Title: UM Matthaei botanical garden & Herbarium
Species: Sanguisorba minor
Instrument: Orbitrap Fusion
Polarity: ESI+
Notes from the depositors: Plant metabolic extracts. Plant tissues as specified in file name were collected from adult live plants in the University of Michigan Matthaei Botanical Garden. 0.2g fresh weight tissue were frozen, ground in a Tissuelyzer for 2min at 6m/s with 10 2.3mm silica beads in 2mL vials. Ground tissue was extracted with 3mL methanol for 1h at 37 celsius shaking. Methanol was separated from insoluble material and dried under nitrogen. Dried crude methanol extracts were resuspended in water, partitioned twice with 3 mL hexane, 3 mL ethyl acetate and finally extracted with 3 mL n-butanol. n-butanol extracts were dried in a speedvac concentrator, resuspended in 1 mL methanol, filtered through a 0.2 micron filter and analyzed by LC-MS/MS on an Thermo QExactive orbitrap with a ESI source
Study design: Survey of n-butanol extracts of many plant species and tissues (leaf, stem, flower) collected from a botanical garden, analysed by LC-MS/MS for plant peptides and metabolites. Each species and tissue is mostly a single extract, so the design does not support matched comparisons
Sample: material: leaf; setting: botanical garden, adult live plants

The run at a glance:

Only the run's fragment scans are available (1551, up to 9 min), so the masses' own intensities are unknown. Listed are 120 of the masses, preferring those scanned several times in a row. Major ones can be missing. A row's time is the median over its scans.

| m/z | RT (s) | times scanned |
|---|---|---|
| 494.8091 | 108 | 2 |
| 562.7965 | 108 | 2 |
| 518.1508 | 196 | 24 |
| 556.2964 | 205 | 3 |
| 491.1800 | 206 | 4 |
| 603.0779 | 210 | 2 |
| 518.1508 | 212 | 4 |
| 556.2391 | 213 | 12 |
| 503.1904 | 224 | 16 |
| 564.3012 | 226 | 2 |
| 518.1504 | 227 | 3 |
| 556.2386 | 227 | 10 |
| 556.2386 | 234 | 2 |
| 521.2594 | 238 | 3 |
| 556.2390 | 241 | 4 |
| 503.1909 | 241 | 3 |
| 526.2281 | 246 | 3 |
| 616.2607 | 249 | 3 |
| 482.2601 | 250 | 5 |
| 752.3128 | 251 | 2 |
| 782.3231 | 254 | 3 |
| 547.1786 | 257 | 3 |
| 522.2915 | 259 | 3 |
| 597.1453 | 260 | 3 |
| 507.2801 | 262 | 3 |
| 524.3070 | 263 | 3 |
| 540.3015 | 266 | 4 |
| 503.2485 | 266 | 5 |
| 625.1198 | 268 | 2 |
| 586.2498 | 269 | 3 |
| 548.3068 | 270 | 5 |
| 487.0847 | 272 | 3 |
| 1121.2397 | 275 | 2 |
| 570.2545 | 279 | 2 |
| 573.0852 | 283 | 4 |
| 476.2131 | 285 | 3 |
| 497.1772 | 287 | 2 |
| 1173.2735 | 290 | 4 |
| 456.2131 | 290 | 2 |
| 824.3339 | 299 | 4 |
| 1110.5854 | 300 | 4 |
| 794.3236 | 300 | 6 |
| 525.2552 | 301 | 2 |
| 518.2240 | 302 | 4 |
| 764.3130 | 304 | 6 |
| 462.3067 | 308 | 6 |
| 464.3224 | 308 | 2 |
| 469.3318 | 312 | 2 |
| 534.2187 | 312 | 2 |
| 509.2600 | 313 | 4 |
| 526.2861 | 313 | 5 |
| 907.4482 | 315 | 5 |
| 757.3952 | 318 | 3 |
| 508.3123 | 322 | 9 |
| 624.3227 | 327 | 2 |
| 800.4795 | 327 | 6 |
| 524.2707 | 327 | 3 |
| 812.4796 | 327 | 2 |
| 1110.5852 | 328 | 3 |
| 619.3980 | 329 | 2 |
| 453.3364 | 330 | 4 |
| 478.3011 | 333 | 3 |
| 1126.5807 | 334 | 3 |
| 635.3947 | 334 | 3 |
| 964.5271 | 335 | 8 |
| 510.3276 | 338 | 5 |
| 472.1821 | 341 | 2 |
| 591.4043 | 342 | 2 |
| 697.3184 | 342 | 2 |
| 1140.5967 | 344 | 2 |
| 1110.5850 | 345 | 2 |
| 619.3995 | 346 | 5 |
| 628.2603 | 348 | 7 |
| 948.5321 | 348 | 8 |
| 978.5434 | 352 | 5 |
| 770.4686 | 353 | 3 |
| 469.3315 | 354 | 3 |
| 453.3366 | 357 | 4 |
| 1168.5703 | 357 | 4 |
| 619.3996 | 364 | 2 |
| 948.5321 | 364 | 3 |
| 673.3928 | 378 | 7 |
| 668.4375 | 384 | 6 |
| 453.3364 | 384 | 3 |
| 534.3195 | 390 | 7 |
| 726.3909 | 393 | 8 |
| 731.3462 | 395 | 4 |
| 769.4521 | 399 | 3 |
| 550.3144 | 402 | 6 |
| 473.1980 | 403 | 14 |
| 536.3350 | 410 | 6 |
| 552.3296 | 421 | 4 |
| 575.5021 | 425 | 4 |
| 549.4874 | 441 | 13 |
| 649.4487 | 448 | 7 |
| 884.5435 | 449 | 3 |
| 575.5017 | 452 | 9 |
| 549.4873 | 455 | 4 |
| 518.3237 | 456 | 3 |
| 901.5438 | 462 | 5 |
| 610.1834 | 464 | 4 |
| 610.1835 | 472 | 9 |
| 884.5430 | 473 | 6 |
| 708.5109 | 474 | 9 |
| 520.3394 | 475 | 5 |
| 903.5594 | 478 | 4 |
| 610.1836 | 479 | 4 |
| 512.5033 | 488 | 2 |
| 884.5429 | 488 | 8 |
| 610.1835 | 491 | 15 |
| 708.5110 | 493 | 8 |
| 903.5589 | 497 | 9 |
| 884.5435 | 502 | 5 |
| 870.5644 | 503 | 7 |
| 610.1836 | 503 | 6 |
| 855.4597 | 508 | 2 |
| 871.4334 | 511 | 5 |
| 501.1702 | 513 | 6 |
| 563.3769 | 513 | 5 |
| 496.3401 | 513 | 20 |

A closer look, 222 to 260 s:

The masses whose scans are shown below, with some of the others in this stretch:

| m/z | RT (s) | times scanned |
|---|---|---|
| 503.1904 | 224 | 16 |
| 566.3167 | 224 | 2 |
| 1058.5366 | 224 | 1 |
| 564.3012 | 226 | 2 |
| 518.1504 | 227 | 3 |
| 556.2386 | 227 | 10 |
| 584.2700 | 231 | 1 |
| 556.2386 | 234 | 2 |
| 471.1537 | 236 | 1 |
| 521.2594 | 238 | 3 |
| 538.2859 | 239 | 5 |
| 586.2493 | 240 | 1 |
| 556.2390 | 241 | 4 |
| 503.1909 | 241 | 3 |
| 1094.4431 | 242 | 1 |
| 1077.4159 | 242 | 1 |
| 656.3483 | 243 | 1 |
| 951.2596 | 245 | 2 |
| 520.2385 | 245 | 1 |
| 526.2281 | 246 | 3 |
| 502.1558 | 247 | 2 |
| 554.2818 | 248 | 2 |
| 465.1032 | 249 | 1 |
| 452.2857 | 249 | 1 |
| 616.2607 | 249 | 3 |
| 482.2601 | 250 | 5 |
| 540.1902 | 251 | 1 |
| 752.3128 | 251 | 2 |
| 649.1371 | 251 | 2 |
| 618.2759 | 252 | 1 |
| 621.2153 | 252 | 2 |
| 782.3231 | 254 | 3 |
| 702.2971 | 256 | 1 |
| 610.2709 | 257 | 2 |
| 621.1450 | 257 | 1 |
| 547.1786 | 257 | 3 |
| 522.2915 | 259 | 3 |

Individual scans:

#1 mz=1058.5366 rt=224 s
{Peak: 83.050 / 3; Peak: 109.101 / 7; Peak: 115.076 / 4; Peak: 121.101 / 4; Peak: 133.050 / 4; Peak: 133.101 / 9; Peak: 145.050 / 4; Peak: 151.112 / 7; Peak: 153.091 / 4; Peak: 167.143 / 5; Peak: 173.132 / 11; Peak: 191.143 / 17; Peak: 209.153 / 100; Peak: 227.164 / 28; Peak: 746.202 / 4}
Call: By mass alone: 173.132 C13H17+, 133.101 C10H13+, 109.101 C8H13+.

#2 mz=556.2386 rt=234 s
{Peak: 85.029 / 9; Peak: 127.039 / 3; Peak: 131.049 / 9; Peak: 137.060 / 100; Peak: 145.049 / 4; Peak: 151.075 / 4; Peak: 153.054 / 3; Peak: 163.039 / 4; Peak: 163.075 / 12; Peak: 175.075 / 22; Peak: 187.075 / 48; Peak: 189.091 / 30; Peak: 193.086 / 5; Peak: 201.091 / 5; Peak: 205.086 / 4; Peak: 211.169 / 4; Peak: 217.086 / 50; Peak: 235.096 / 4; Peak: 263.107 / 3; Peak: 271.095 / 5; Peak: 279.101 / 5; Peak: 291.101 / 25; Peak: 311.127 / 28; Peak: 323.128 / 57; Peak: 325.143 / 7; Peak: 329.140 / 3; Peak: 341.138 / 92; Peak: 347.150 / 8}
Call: [M+NH4]+ of C26H34O12: COc1cc(C(O)C2COC(c3ccc(OC4OC(CO)C(O)C(O)C4O)c(OC)c3)C2CO)ccc1O, or an isomer much like it. Confidence 0.93.
Possible structures for C26H34O12 [M+NH4]+ (probability):
  olivil 4-O-glucopyranoside, COc1cc(CC2(O)COC(c3ccc(OC4OC(CO)C(O)C(O)C4O)c(OC)c3)C2CO)ccc1O (8%)
  COc1cc(C(O)C2COC(c3ccc(OC4OC(CO)C(O)C(O)C4O)c(OC)c3)C2CO)ccc1O (8%)
  Olivil 4'-O-glucoside, COc1cc(C2OCC(O)(Cc3ccc(OC4OC(CO)C(O)C(O)C4O)c(OC)c3)C2CO)ccc1O (6%)
  COc1cc2c(cc1O)CC(O)(CO)C(CO)C2c1ccc(OC2OC(CO)C(O)C(O)C2O)c(OC)c1 (5%)
  Tanegoside (Not validated), COc1cc(C2OCC(C(OC3OC(CO)C(O)C(O)C3O)c3ccc(O)c(OC)c3)C2CO)ccc1O (4%)
  none of these (69%)
Assigned peaks:
  85.029 C4H5O2+
  131.049 C9H7O+
  137.060 C8H9O2+
  163.039 C9H7O3+
  163.075 C10H11O2+
  175.075 C11H11O2+
  187.075 C12H11O2+
  189.091 C12H13O2+
  193.086 C11H13O3+
  201.091 C13H13O2+
  217.086 C13H13O3+
  235.096 C13H15O4+
  279.101 C18H15O3+
  291.101 C19H15O3+
  347.150 C19H23O6+

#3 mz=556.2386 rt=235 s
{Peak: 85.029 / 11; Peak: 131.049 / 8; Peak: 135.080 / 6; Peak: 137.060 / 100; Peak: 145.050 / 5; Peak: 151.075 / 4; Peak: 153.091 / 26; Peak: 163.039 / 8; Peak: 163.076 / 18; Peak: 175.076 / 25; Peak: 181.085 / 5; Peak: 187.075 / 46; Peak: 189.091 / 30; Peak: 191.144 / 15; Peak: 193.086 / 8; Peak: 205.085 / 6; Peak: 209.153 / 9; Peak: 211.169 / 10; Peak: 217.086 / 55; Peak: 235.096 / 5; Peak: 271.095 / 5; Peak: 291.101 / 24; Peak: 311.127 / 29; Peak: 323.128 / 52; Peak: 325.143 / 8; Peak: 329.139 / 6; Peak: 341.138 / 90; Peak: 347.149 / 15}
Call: [M+NH4]+ of C26H34O12: COc1cc(C(O)C2COC(c3ccc(OC4OC(CO)C(O)C(O)C4O)c(OC)c3)C2CO)ccc1O, or an isomer much like it. Confidence 0.91.
Possible structures for C26H34O12 [M+NH4]+ (probability):
  olivil 4-O-glucopyranoside, COc1cc(CC2(O)COC(c3ccc(OC4OC(CO)C(O)C(O)C4O)c(OC)c3)C2CO)ccc1O (8%)
  COc1cc(C(O)C2COC(c3ccc(OC4OC(CO)C(O)C(O)C4O)c(OC)c3)C2CO)ccc1O (8%)
  Olivil 4'-O-glucoside, COc1cc(C2OCC(O)(Cc3ccc(OC4OC(CO)C(O)C(O)C4O)c(OC)c3)C2CO)ccc1O (6%)
  COc1cc2c(cc1O)CC(O)(CO)C(CO)C2c1ccc(OC2OC(CO)C(O)C(O)C2O)c(OC)c1 (5%)
  Tanegoside (Not validated), COc1cc(C2OCC(C(OC3OC(CO)C(O)C(O)C3O)c3ccc(O)c(OC)c3)C2CO)ccc1O (4%)
  none of these (69%)
Assigned peaks:
  85.029 C4H5O2+
  131.049 C9H7O+
  135.080 C9H11O+
  137.060 C8H9O2+
  145.050 C6H9O4+
  151.075 C9H11O2+
  153.091 C9H13O2+
  163.039 C9H7O3+
  163.076 C10H11O2+
  175.076 C11H11O2+
  187.075 C12H11O2+
  189.091 C12H13O2+
  191.144 C13H19O+
  193.086 C11H13O3+
  205.085 C12H13O3+
  209.153 C13H21O2+
  211.169 C13H23O2+
  217.086 C13H13O3+
  235.096 C13H15O4+
  291.101 C19H15O3+
  329.139 C19H21O5+
  347.149 C19H23O6+

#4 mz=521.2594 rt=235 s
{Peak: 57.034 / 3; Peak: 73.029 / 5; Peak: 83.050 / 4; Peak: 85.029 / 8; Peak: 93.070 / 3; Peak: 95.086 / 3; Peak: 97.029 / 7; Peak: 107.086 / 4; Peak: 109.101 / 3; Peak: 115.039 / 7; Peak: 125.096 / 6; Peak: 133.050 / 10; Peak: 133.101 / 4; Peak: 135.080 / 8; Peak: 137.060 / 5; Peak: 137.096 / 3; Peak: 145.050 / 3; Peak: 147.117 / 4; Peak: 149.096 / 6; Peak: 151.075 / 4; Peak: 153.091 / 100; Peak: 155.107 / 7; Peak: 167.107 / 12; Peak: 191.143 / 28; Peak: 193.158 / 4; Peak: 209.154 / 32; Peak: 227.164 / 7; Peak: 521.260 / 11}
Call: Composition C24H41O12+; not identified further. Confidence 1.00.
Assigned peaks:
  73.029 C3H5O2+
  85.029 C4H5O2+
  97.029 C5H5O2+
  107.086 C8H11+
  115.039 C5H7O3+
  125.096 C8H13O+
  133.050 C5H9O4+
  135.080 C9H11O+
  137.060 C8H9O2+
  149.096 C10H13O+
  151.075 C9H11O2+
  153.091 C9H13O2+
  155.107 C9H15O2+
  167.107 C10H15O2+
  191.143 C13H19O+
  193.158 C13H21O+
  209.154 C13H21O2+
  227.164 C13H23O3+
  521.260 precursor

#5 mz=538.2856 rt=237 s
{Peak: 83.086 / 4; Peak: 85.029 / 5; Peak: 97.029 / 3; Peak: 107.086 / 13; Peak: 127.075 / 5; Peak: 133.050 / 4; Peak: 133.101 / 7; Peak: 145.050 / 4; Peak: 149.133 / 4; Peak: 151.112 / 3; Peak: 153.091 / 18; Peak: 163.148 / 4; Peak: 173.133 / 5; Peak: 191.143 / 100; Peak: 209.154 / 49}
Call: Level 3: C24H40O12 | [M+NH4]+ | C(=CC(C)OC1OC(COC2OCC(O)C(O)C2O)C(O)C(O)C1O)C1(O)C(C)CC(=O)CC1(C)C or isomer.
Assigned peaks:
  85.029 C4H5O2+
  97.029 C5H5O2+
  107.086 C8H11+
  127.075 C7H11O2+
  133.050 C5H9O4+
  133.101 C10H13+
  149.133 C11H17+
  151.112 C10H15O+
  153.091 C9H13O2+
  163.148 C12H19+
  173.133 C13H17+
  191.143 C13H19O+
  209.154 C13H21O2+

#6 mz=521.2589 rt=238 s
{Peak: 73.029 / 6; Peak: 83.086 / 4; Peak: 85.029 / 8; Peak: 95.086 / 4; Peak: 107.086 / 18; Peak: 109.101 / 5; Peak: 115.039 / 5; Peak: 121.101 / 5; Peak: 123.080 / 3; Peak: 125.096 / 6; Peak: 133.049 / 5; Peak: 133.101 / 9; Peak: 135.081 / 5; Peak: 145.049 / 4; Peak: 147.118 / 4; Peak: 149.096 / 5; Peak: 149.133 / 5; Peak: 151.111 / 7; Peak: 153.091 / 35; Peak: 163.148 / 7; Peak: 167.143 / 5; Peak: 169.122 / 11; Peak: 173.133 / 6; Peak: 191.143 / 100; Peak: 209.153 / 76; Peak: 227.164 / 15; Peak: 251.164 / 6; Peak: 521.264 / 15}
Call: Ion C24H41O12+, likely [M+H]+ of C24H40O12; structure open. Confidence 0.93.
Assigned peaks:
  73.029 C3H5O2+
  83.086 C6H11+
  85.029 C4H5O2+
  107.086 C8H11+
  109.101 C8H13+
  115.039 C5H7O3+
  121.101 C9H13+
  125.096 C8H13O+
  133.049 C5H9O4+
  133.101 C10H13+
  135.081 C9H11O+
  145.049 C6H9O4+
  149.096 C10H13O+
  149.133 C11H17+
  151.111 C10H15O+
  153.091 C9H13O2+
  163.148 C12H19+
  167.143 C11H19O+
  169.122 C10H17O2+
  173.133 C13H17+
  191.143 C13H19O+
  209.153 C13H21O2+
  227.164 C13H23O3+
  251.164 C15H23O3+
  521.264 precursor

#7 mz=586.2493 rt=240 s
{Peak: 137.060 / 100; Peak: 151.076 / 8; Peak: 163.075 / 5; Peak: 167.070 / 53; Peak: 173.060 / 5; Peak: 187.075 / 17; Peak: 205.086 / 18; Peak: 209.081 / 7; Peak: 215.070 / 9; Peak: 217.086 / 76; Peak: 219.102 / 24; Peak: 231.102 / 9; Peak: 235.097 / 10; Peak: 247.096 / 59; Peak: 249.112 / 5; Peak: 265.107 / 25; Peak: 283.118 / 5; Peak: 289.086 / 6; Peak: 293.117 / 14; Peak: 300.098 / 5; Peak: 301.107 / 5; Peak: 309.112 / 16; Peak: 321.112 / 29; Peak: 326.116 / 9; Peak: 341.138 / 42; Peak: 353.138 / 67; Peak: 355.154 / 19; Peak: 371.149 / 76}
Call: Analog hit: Olivil 4'-O-glucoside | COc1cc(C2OCC(O)(Cc3ccc(OC4OC(CO)C(O)C(O)C4O)c(OC)c3)C2CO)ccc1O | [M+NH4]+ | delta +30.0106 | +CH2O. So [M+NH4]+ of C27H36O13. Treat the relationship as a lead only.
Assigned peaks:
  137.060 C8H9O2+
  151.076 C9H11O2+
  163.075 C10H11O2+
  167.070 C9H11O3+
  187.075 C12H11O2+
  205.086 C12H13O3+
  209.081 C11H13O4+
  215.070 C13H11O3+
  217.086 C13H13O3+
  219.102 C13H15O3+
  247.096 C14H15O4+
  289.086 C19H13O3+
  293.117 C19H17O3+
  301.107 C17H17O5+
  309.112 C19H17O4+
  321.112 C20H17O4+

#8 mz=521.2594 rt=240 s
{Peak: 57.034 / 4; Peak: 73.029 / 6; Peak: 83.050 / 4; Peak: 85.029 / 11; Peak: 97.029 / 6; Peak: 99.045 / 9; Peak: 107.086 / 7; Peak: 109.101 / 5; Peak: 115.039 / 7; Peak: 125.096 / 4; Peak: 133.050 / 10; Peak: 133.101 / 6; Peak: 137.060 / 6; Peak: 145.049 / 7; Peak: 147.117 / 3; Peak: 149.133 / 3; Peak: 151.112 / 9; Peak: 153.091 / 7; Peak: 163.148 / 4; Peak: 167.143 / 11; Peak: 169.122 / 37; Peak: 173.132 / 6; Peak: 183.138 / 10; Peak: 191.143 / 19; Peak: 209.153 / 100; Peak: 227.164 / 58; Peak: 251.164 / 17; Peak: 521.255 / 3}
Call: Composition C24H41O12+; not identified further. Confidence 1.00.
Assigned peaks:
  57.034 C3H5O+
  73.029 C3H5O2+
  85.029 C4H5O2+
  97.029 C5H5O2+
  99.045 C5H7O2+
  107.086 C8H11+
  109.101 C8H13+
  115.039 C5H7O3+
  125.096 C8H13O+
  133.050 C5H9O4+
  133.101 C10H13+
  137.060 C8H9O2+
  145.049 C6H9O4+
  151.112 C10H15O+
  153.091 C9H13O2+
  167.143 C11H19O+
  169.122 C10H17O2+
  173.132 C13H17+
  183.138 C11H19O2+
  191.143 C13H19O+
  209.153 C13H21O2+
  227.164 C13H23O3+
  251.164 C15H23O3+
  521.255 precursor

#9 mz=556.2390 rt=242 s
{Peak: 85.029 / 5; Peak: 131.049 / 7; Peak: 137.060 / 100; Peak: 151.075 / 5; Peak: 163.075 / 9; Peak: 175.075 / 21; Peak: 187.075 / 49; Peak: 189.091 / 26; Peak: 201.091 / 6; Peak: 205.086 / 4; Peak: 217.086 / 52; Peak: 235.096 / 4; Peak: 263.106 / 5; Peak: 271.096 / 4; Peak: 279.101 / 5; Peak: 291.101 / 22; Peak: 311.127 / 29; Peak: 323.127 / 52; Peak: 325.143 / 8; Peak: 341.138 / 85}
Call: [M+NH4]+ of C26H34O12: COc1cc(C(O)C2COC(c3ccc(OC4OC(CO)C(O)C(O)C4O)c(OC)c3)C2CO)ccc1O, or an isomer much like it. Confidence 0.93.
Possible structures for C26H34O12 [M+NH4]+ (probability):
  olivil 4-O-glucopyranoside, COc1cc(CC2(O)COC(c3ccc(OC4OC(CO)C(O)C(O)C4O)c(OC)c3)C2CO)ccc1O (8%)
  COc1cc(C(O)C2COC(c3ccc(OC4OC(CO)C(O)C(O)C4O)c(OC)c3)C2CO)ccc1O (8%)
  Olivil 4'-O-glucoside, COc1cc(C2OCC(O)(Cc3ccc(OC4OC(CO)C(O)C(O)C4O)c(OC)c3)C2CO)ccc1O (6%)
  COc1cc2c(cc1O)CC(O)(CO)C(CO)C2c1ccc(OC2OC(CO)C(O)C(O)C2O)c(OC)c1 (5%)
  Tanegoside (Not validated), COc1cc(C2OCC(C(OC3OC(CO)C(O)C(O)C3O)c3ccc(O)c(OC)c3)C2CO)ccc1O (4%)
  none of these (69%)
Assigned peaks:
  85.029 C4H5O2+
  131.049 C9H7O+
  137.060 C8H9O2+
  151.075 C9H11O2+
  163.075 C10H11O2+
  175.075 C11H11O2+
  187.075 C12H11O2+
  189.091 C12H13O2+
  201.091 C13H13O2+
  217.086 C13H13O3+
  235.096 C13H15O4+
  263.106 C18H15O2+
  279.101 C18H15O3+
  291.101 C19H15O3+

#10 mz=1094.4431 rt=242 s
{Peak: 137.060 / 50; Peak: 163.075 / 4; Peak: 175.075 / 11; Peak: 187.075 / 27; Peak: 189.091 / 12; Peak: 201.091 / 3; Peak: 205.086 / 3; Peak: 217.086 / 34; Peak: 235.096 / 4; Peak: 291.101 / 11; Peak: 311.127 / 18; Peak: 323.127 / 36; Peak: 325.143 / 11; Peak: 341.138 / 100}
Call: Elutes with scan 9, and the two masses fit one molecule, C26H34O12, as [M+NH4]+ there and [2M+NH4]+ here. That would make the ion C52H72NO24+.
Assigned peaks:
  137.060 C8H9O2+
  163.075 C10H11O2+
  175.075 C11H11O2+
  187.075 C12H11O2+
  189.091 C12H13O2+
  217.086 C13H13O3+
  235.096 C13H15O4+
  291.101 C19H15O3+
  311.127 C19H19O4+
  323.127 C20H19O4+
  325.143 C20H21O4+
  341.138 C20H21O5+

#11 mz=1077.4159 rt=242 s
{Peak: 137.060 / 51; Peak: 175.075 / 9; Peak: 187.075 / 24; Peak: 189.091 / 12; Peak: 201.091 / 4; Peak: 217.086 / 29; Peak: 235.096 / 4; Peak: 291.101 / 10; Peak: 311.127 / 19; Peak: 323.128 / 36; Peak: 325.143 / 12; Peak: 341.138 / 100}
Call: Appears at about the same time as scan 9, and together they fit one molecule, C26H34O12, as [M+NH4]+ there and [2M+H]+ here. From this scan alone: [2M+H]+ of C26H34O12; a weak lead is COc1cc(C(OC2OC(CO)C(O)C(O)C2O)C(CO)Oc2ccc(C=CCO)cc2OC)ccc1O or something close to it. Another ion of the same compound would help confirm this. Confidence 0.50.
Assigned peaks:
  137.060 C8H9O2+
  175.075 C11H11O2+
  187.075 C12H11O2+
  189.091 C12H13O2+
  201.091 C13H13O2+
  217.086 C13H13O3+
  291.101 C19H15O3+
  311.127 C19H19O4+
  323.128 C20H19O4+
  325.143 C20H21O4+
  341.138 C20H21O5+

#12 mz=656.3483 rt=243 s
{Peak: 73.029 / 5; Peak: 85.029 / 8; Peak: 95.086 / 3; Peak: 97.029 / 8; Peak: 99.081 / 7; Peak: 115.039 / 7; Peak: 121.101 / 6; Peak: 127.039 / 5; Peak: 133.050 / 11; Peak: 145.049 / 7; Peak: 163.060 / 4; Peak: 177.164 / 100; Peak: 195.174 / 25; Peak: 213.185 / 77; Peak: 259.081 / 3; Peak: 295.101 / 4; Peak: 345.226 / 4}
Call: Ion C29H54NO15+, likely [M+NH4]+ of C29H50O15; structure open. Confidence 0.99.
Assigned peaks:
  73.029 C3H5O2+
  85.029 C4H5O2+
  97.029 C5H5O2+
  99.081 C6H11O+
  115.039 C5H7O3+
  121.101 C9H13+
  127.039 C6H7O3+
  133.050 C5H9O4+
  145.049 C6H9O4+
  177.164 C13H21+
  195.174 C13H23O+
  213.185 C13H25O2+
  295.101 C11H19O9+
  345.226 C18H33O6+

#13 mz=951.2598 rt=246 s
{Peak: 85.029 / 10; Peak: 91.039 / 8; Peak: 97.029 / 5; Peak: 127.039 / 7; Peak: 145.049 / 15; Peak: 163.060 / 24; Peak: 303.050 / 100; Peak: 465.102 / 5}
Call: Composition C39H51O27+; not identified further. Confidence 0.98. Likely class: Flavonoids.
Assigned peaks:
  85.029 C4H5O2+
  91.039 C3H7O3+
  97.029 C5H5O2+
  127.039 C6H7O3+
  145.049 C6H9O4+
  163.060 C6H11O5+
  303.050 C15H11O7+
  465.102 C21H21O12+

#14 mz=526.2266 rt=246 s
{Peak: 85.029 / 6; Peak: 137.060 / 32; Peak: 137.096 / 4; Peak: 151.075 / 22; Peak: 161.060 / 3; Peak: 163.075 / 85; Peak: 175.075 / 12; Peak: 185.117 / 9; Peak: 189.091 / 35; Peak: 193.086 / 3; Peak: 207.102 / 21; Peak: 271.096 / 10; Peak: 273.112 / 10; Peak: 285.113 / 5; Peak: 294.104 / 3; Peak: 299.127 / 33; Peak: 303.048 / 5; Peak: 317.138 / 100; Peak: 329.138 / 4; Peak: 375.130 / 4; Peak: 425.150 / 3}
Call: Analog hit: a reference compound | COc1ccc(C2Oc3c(OC)cc(CCCO)cc3C2COC2OC(CO)C(O)C(O)C2O)cc1OC | [M+NH4]+ | delta -28.0313 | -C2H4. So [M+NH4]+ of C25H32O11. The link is tentative.
Assigned peaks:
  85.029 C4H5O2+
  137.060 C8H9O2+
  151.075 C9H11O2+
  161.060 C10H9O2+
  163.075 C10H11O2+
  175.075 C11H11O2+
  189.091 C12H13O2+
  207.102 C12H15O3+
  271.096 C16H15O4+
  273.112 C16H17O4+
  299.127 C18H19O4+
  317.138 C18H21O5+
  329.138 C19H21O5+ (C6H15NO6 lost)

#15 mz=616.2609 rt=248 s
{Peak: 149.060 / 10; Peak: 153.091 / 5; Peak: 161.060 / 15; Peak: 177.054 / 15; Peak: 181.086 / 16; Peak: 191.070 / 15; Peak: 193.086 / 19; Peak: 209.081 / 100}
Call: [M+NH4]+ of C28H38O14; a weak lead is COc1cc(C=CCO)cc(OC)c1OC(CO)C(O)c1cc(OC)c(OC2OC(CO)C(O)C(O)C2O)c(OC)c1 or something close to it. Confidence 0.52.
Possible structures for C28H38O14 [M+NH4]+ (probability):
  COc1cc(C=CCO)cc(OC)c1OC(CO)C(O)c1cc(OC)c(OC2OC(CO)C(O)C(O)C2O)c(OC)c1 (11%)
  COc1cc(C(O)C(COC2OC(CO)C(O)C(O)C2O)Oc2c(OC)cc(C=CCO)cc2OC)cc(OC)c1O (9%)
  COc1cc(C(O)C(CO)Oc2c(OC)cc(C=CCOC3OC(CO)C(O)C(O)C3O)cc2OC)cc(OC)c1O (4%)
  COc1cc(C(O)C(COC2C(O)OC(CO)C(O)C2O)Oc2c(OC)cc(C=CCO)cc2OC)cc(OC)c1O (3%)
  none of these (73%)
Assigned peaks:
  149.060 C9H9O2+
  153.091 C9H13O2+
  161.060 C10H9O2+
  177.054 C10H9O3+
  181.086 C10H13O3+
  191.070 C11H11O3+
  193.086 C11H13O3+
  209.081 C11H13O4+

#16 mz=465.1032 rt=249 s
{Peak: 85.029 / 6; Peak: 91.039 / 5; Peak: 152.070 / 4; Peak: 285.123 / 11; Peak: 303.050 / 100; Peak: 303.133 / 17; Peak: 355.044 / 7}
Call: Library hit: Hyperoside; C21H20O12; [M+H]+; O=c1c(OC2OC(CO)C(O)C(O)C2O)c(-c2ccc(O)c(O)c2)oc2cc(O)cc(O)c12. The spectrum does not separate it from Isoquercitroside (O=c1c(OC2OC(C(O)CO)C(O)C2O)c(-c2ccc(O)c(O)c2)oc2cc(O)cc(O)c12).
Assigned peaks:
  85.029 C4H5O2+
  91.039 C3H7O3+
  303.050 C15H11O7+ (C6H10O5 lost)

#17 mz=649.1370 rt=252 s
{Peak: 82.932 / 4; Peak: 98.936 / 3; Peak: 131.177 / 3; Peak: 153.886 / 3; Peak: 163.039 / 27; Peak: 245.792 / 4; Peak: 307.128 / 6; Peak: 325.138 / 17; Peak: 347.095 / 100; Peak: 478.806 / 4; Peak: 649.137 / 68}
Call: Composition C27H30NaO17+; not identified further. A better scan would help confirm this. Confidence 0.94.
Possible structures for C27H30O17 [M+Na]+ (probability):
  Hypoletin 8-gentiobioside, O=c1cc(-c2ccc(O)c(O)c2)oc2c(OC3OC(COC4OC(CO)C(O)C(O)C4O)C(O)C(O)C3O)c(O)cc(O)c12 (5%)
  O=c1cc(-c2cc(O)c(O)c(OC3OC(COC4OC(CO)C(O)C(O)C4O)C(O)C(O)C3O)c2)oc2cc(O)cc(O)c12 (3%)
  O=c1cc(-c2ccc(O)c(O)c2)oc2cc(OC3OC(COC4OC(CO)C(O)C(O)C4O)C(O)C(O)C3O)c(O)c(O)c12 (3%)
  6-hydroxyluteolin 7-O-laminaribioside, O=c1cc(-c2ccc(O)c(O)c2)oc2cc(OC3OC(CO)C(O)C(OC4OC(CO)C(O)C(O)C4O)C3O)c(O)c(O)c12 (3%)
  none of these (86%)
Assigned peaks:
  163.039 C9H7O3+
  347.095 C12H20NaO10+
  649.137 precursor

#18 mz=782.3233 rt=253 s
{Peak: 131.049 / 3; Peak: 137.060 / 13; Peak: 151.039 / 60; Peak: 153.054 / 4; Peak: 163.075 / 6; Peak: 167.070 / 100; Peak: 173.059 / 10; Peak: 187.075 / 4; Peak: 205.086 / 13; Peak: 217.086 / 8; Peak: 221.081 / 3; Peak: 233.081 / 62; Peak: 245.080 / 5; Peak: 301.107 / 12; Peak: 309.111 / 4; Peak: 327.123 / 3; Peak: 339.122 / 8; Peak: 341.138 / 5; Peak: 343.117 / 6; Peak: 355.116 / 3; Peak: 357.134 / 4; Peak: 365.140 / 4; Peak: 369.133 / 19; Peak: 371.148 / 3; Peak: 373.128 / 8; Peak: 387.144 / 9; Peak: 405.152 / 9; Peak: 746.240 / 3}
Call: Ion C37H52NO17+, likely [M+NH4]+ of C37H48O17; structure open. A better scan would help confirm this. Confidence 0.83.
Assigned peaks:
  137.060 C8H9O2+
  151.039 C8H7O3+
  153.054 C8H9O3+
  163.075 C10H11O2+
  167.070 C9H11O3+
  173.059 C11H9O2+
  205.086 C12H13O3+
  217.086 C13H13O3+
  233.081 C13H13O4+
  245.080 C14H13O4+
  301.107 C17H17O5+
  339.122 C20H19O5+
  341.138 C20H21O5+
  343.117 C19H19O6+
  369.133 C21H21O6+
  373.128 C20H21O7+
  387.144 C21H23O7+

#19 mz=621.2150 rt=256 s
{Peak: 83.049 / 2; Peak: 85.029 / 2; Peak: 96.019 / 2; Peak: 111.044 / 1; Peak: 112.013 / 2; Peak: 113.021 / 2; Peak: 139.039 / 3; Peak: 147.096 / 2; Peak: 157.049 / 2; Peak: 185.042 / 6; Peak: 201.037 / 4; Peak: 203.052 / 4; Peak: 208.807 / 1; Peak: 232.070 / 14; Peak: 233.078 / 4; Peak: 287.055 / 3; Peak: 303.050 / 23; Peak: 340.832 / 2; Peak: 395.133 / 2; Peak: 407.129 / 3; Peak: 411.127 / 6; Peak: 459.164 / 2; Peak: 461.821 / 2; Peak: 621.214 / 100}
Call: Appears at about the same time as scan 15, and the two masses fit one molecule, C28H38O14, as [M+NH4]+ there and [M+Na]+ here. The ion is then C28H38NaO14+.
Assigned peaks:
  83.049 C5H7O+
  85.029 C4H5O2+
  111.044 C6H7O2+
  113.021 C3H6NaO3+
  139.039 C7H7O3+
  185.042 C6H10NaO5+
  201.037 C6H10NaO6+
  203.052 C6H12NaO6+
  232.070 C11H13NaO4+•
  233.078 C11H14NaO4+
  287.055 C15H11O6+
  411.127 C17H24NaO10+
  459.164 C22H28NaO9+ (C6H10O5 lost)
  621.214 precursor

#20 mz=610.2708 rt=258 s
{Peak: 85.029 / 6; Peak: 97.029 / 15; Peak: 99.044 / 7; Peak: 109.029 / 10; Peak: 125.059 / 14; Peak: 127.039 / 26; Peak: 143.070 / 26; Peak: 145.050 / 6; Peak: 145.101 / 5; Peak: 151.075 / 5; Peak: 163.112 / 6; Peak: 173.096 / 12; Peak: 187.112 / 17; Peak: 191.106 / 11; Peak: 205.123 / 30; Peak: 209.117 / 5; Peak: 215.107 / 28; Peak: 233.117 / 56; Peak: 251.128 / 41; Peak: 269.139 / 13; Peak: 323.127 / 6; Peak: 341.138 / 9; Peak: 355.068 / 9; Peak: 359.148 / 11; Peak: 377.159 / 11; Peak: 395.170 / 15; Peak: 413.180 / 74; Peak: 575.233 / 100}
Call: Ion C26H44NO15+, likely [M+NH4]+ of C26H40O15; structure open. A better scan would help confirm this. Confidence 0.85.
Assigned peaks:
  85.029 C4H5O2+
  97.029 C5H5O2+
  99.044 C5H7O2+
  109.029 C6H5O2+
  125.059 C7H9O2+
  127.039 C6H7O3+
  143.070 C7H11O3+
  145.050 C6H9O4+
  145.101 C11H13+
  151.075 C9H11O2+
  163.112 C11H15O+
  173.096 C12H13O+
  187.112 C13H15O+
  191.106 C12H15O2+
  205.123 C13H17O2+
  209.117 C12H17O3+
  215.107 C14H15O2+
  233.117 C14H17O3+
  251.128 C14H19O4+
  269.139 C14H21O5+
  323.127 C20H19O4+
  413.180 C20H29O9+ (C6H15NO6 lost)
  575.233 C26H39O14+ (H2O + NH3 lost)

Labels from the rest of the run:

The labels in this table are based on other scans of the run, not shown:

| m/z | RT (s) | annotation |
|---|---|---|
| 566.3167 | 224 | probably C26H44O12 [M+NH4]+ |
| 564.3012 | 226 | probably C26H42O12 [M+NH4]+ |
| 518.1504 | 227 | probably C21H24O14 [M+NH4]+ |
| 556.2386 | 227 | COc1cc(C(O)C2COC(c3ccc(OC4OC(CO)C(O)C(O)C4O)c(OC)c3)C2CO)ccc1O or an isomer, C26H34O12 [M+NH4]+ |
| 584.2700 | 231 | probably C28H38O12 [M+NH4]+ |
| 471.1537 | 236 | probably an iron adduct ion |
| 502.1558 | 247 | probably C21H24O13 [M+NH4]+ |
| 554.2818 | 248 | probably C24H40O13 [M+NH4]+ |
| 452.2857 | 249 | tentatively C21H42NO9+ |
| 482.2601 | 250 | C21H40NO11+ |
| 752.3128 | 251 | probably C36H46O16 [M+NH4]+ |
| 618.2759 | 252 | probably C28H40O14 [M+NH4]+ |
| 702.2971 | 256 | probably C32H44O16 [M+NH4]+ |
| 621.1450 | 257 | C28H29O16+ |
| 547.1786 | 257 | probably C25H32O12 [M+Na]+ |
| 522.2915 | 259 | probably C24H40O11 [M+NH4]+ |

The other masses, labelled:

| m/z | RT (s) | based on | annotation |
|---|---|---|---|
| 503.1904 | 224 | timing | probably [M+H-2H2O]+ of the molecule that gives 556.2386 (C26H34O12) |
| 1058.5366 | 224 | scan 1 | not assigned |
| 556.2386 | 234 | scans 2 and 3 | COc1cc(C(O)C2COC(c3ccc(OC4OC(CO)C(O)C(O)C4O)c(OC)c3)C2CO)ccc1O or an isomer, C26H34O12 [M+NH4]+ |
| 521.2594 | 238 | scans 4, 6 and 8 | probably C24H40O12 [M+H]+ |
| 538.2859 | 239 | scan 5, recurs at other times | tentatively CC(C=CC1(O)C(C)CC(=O)CC1(C)C)OC1OC(COC2OCC(O)C(O)C2O)C(O)C(O)C1O or an isomer, C24H40O12 [M+NH4]+ (perhaps background, or a peak's tail) |
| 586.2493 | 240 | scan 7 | probably C27H36O13 [M+NH4]+ |
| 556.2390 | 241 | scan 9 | COc1cc(C(O)C2COC(c3ccc(OC4OC(CO)C(O)C(O)C4O)c(OC)c3)C2CO)ccc1O or an isomer, C26H34O12 [M+NH4]+ |
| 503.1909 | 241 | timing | probably [M+H-2H2O]+ of the molecule that gives 556.2390 (C26H34O12) |
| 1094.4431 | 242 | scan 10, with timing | probably [2M+NH4]+ of the molecule that gives 556.2390 (C26H34O12) |
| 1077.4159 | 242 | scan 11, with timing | tentatively COc1cc(C(OC2OC(CO)C(O)C(O)C2O)C(CO)Oc2ccc(C=CCO)cc2OC)ccc1O or an isomer, C26H34O12 [2M+H]+, though it may just be [2M+H]+ of the molecule that gives 556.2390 (C26H34O12) |
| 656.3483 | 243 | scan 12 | probably C29H50O15 [M+NH4]+ |
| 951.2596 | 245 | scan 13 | C39H51O27+ |
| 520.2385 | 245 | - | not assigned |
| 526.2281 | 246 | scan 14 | probably C25H32O11 [M+NH4]+ |
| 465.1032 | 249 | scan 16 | putatively Hyperoside or an isomer, C21H20O12 [M+H]+ |
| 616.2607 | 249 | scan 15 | tentatively COc1cc(C=CCO)cc(OC)c1OC(CO)C(O)c1cc(OC)c(OC2OC(CO)C(O)C(O)C2O)c(OC)c1 or an isomer, C28H38O14 [M+NH4]+ |
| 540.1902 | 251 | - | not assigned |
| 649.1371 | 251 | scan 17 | probably C27H30NaO17+ |
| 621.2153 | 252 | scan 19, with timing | probably [M+Na]+ of the molecule that gives 616.2607 (C28H38O14) |
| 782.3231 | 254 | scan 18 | probably C37H48O17 [M+NH4]+ |
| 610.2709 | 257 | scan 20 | probably C26H40O15 [M+NH4]+ |

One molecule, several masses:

- At 227 s, 2 masses probably come from one molecule, COc1cc(C(O)C2COC(c3ccc(OC4OC(CO)C(O)C(O)C4O)c(OC)c3)C2CO)ccc1O or an isomer (C26H34O12): 556.2386 [M+NH4]+ and 503.1904 [M+H-2H2O]+.
- At 241 s, 3 masses probably come from one molecule, COc1cc(C(O)C2COC(c3ccc(OC4OC(CO)C(O)C(O)C4O)c(OC)c3)C2CO)ccc1O or an isomer (C26H34O12): 556.2390 [M+NH4]+, 503.1909 [M+H-2H2O]+ and 1094.4431 [2M+NH4]+.
- At 249 s, 2 masses probably come from one molecule, tentatively COc1cc(C=CCO)cc(OC)c1OC(CO)C(O)c1cc(OC)c(OC2OC(CO)C(O)C(O)C2O)c(OC)c1 or an isomer (C28H38O14): 616.2607 [M+NH4]+ and 621.2153 [M+Na]+.